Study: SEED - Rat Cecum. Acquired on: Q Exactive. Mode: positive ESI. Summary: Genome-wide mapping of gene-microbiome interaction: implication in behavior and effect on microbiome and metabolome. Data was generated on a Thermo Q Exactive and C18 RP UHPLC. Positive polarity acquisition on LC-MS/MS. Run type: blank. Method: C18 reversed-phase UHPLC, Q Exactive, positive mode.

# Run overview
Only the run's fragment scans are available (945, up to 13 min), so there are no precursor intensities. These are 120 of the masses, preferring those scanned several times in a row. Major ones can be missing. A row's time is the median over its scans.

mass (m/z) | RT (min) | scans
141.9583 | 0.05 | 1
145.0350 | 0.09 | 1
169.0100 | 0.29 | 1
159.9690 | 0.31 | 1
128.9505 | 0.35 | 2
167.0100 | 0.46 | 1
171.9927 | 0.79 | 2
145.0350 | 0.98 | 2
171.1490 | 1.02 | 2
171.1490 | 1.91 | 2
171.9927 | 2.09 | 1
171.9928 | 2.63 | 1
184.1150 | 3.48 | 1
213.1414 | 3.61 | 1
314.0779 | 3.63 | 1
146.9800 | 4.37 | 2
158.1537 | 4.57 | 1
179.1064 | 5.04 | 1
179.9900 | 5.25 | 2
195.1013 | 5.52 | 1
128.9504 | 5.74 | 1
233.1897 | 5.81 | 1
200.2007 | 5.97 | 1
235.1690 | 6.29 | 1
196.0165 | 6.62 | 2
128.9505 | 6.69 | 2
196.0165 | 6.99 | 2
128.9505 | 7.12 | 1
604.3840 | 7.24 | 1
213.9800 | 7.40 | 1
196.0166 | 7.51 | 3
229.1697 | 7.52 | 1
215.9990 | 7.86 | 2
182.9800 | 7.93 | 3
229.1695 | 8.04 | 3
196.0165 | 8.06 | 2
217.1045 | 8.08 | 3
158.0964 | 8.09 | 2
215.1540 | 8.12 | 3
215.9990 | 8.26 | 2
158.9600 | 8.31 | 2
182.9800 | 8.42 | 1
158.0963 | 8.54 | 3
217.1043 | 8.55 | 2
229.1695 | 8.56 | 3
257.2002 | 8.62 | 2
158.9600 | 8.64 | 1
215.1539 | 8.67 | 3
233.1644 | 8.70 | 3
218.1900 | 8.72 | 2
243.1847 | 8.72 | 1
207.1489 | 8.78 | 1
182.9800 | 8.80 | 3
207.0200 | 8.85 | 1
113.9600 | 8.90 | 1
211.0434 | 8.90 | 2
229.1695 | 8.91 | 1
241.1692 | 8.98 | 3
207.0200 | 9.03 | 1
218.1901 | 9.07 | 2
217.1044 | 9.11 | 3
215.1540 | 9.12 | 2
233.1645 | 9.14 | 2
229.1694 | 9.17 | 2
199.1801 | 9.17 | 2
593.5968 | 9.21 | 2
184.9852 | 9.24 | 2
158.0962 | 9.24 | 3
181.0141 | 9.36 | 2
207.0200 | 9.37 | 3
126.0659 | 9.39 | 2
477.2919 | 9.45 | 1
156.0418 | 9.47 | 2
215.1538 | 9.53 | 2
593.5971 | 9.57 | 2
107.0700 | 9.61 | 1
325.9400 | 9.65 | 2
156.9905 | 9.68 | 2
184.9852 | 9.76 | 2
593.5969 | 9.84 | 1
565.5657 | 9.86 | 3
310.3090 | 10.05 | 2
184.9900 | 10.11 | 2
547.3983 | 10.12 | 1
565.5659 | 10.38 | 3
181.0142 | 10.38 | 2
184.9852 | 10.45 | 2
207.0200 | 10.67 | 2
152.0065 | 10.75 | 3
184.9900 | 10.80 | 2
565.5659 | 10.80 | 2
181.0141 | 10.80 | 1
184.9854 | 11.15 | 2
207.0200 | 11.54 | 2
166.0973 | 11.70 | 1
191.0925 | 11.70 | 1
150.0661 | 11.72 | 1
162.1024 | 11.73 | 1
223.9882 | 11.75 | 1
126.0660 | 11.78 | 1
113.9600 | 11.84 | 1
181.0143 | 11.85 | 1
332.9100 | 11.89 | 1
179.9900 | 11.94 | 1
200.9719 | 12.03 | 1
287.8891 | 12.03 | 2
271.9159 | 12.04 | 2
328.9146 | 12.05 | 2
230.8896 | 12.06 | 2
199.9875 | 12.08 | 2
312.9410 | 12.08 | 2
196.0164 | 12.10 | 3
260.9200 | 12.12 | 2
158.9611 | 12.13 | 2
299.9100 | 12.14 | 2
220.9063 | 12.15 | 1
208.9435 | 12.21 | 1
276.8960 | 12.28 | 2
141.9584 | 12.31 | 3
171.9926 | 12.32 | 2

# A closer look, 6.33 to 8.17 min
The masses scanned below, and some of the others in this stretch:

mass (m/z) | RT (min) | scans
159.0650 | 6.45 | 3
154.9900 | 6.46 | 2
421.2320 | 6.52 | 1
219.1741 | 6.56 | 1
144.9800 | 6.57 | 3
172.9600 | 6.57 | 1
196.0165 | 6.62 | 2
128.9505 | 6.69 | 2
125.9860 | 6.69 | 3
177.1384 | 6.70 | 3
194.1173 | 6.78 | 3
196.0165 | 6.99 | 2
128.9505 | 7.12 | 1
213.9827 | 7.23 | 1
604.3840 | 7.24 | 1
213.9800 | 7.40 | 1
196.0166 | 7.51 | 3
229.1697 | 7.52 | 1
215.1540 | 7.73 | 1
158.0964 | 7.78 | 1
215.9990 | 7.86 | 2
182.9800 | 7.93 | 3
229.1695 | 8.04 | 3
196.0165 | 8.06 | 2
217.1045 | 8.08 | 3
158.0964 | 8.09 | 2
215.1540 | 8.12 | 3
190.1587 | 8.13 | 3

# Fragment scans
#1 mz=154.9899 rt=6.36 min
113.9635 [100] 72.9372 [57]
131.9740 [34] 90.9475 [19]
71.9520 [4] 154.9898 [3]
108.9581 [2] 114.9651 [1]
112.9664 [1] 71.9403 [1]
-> Reads as inorganic or metal-containing ion. Estimated probability 0.80.

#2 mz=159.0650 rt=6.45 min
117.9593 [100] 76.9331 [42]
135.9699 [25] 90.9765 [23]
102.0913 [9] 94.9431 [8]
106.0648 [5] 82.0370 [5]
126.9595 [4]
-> Reads as inorganic or metal-containing ion. Estimated probability 0.80.

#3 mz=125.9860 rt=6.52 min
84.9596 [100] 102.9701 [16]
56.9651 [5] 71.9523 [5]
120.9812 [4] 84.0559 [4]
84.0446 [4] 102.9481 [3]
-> Likely calcium adduct ion: CaC3H4NO2+. Estimated probability 0.65.

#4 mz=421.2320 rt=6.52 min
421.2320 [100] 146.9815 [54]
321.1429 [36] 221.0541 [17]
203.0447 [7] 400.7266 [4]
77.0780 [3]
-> Likely formula C18H39O7P ([M+Na]+, ion C18H39NaO7P+). Estimated probability 1.00. Likely class: Organic phosphoric acids and derivatives.
Ranked candidates for C18H39O7P [M+Na]+:
- 0.17 Tri(butoxyethyl)phosphate, CCCCOCCOP(=O)(OCCOCCCC)OCCOCCCC
- 0.83 not listed
Annotated peaks:
- m/z 146.9815 C2H5NaO4P+
- m/z 203.0447 C6H13NaO4P+
- m/z 221.0541 C6H15NaO5P+
- m/z 321.1429 C12H27NaO6P+
- m/z 421.2320 C18H39NaO7P+ precursor

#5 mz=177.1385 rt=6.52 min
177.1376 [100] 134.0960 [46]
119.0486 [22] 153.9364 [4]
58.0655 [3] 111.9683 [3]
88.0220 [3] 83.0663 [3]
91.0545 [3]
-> Likely formula C11H16N2 ([M+H]+, ion C11H17N2+). Estimated probability 0.88.
Ranked candidates for C11H16N2 [M+H]+:
- 0.20 1-(3-Methylphenyl)piperazine, Cc1cccc(N2CCNCC2)c1
- 0.05 1-(4-methylphenyl)piperazine, Cc1ccc(N2CCNCC2)cc1
- 0.03 Ortho-Methylphenylpiperazine, Cc1ccccc1N1CCNCC1
- 0.03 1-methyl-3-phenylpiperazine, CN1CCNC(c2ccccc2)C1
- 0.69 not listed
Annotated peaks:
- m/z 58.0655 C3H8N+
- m/z 91.0545 C7H7+ (loss of C4H10N2)
- m/z 134.0960 C9H12N+ (loss of C2H5N)
- m/z 177.1376 C11H17N2+ precursor

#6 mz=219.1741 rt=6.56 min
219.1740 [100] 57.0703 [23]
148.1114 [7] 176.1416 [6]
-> Likely formula C15H22O ([M+H]+, ion C15H23O+). Estimated probability 0.91.
Ranked candidates for C15H22O [M+H]+:
- 0.13 3,5-Di-tert-butylbenzaldehyde, CC(C)(C)c1cc(C=O)cc(C(C)(C)C)c1
- 0.03 1-(4-tert-butylphenyl)-2,2-dimethylpropan-1-one, CC(C)(C)C(=O)c1ccc(C(C)(C)C)cc1
- 0.84 not listed
Annotated peaks:
- m/z 57.0703 C4H9+
- m/z 219.1740 C15H23O+ precursor

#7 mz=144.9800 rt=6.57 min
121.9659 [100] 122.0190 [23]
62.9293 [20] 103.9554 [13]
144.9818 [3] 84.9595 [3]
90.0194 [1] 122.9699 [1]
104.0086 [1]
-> Reads as inorganic or metal-containing ion. Estimated probability 0.80.

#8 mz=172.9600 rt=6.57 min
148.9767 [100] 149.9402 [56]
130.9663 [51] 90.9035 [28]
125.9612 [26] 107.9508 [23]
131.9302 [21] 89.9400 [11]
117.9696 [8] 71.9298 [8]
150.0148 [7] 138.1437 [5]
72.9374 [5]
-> Reads as inorganic or metal-containing ion. Estimated probability 0.80.

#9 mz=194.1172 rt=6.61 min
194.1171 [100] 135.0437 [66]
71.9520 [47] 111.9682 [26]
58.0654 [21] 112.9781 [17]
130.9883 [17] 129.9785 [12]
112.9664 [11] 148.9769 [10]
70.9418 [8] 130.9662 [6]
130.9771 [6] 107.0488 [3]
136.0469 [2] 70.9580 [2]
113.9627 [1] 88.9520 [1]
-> Likely formula C11H16NO2 ([M]+, ion C11H16NO2+).

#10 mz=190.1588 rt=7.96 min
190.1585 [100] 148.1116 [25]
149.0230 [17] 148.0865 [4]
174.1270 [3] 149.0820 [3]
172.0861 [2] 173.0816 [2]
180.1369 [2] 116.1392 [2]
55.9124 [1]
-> Ion formula C13H20N+; adduct and structure open. Estimated probability 1.00.
Ranked candidates for C13H19N [M+H]+:
- 0.04 3,3-dimethyl-6-propan-2-yl-1,2-dihydroindole, CC(C)c1ccc2c(c1)NCC2(C)C
- 0.04 2-methyl-8-propan-2-yl-1,2,3,4-tetrahydroquinoline, CC1CCc2cccc(C(C)C)c2N1
- 0.04 3,3-dimethyl-7-propan-2-yl-1,2-dihydroindole, CC(C)c1cccc2c1NCC2(C)C
- 0.88 not listed
Annotated peaks:
- m/z 148.1116 C10H14N+ (loss of C3H6)
- m/z 174.1270 C12H16N+ (loss of CH4)
- m/z 190.1585 C13H20N+ precursor

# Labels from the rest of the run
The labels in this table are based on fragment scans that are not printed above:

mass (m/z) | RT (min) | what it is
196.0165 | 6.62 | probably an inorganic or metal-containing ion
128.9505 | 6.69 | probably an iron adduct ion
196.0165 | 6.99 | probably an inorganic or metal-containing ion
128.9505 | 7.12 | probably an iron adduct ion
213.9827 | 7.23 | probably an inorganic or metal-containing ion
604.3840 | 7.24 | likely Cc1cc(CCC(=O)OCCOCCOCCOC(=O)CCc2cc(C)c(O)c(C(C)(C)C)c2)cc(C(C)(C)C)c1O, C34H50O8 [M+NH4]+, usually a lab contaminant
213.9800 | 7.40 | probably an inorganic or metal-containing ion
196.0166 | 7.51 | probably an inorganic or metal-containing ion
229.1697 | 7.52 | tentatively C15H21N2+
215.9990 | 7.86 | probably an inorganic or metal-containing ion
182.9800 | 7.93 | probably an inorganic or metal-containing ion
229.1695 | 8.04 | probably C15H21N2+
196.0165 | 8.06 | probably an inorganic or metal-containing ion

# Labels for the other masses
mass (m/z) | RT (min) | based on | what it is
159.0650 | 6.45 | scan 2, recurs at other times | probably an inorganic or metal-containing ion (perhaps background, or a peak's tail)
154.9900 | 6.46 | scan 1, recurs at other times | probably an inorganic or metal-containing ion (perhaps background, or a peak's tail)
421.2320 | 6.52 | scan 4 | probably C18H39O7P [M+Na]+
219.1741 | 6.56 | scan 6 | probably C15H22O [M+H]+
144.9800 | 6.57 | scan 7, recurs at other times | probably an inorganic or metal-containing ion (perhaps background, or a peak's tail)
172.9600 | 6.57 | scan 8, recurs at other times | probably an inorganic or metal-containing ion (perhaps background, or a peak's tail)
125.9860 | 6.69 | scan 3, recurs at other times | probably a calcium adduct ion (perhaps background, or a peak's tail)
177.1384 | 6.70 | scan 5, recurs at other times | probably C11H16N2 [M+H]+ (perhaps background, or a peak's tail)
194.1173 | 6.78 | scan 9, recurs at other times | probably C11H16NO2 [M]+ (perhaps background, or a peak's tail)
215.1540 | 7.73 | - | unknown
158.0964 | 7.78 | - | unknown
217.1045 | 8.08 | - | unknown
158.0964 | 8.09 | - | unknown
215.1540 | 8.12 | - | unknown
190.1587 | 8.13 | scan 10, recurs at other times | C13H20N+ (perhaps background, or a peak's tail)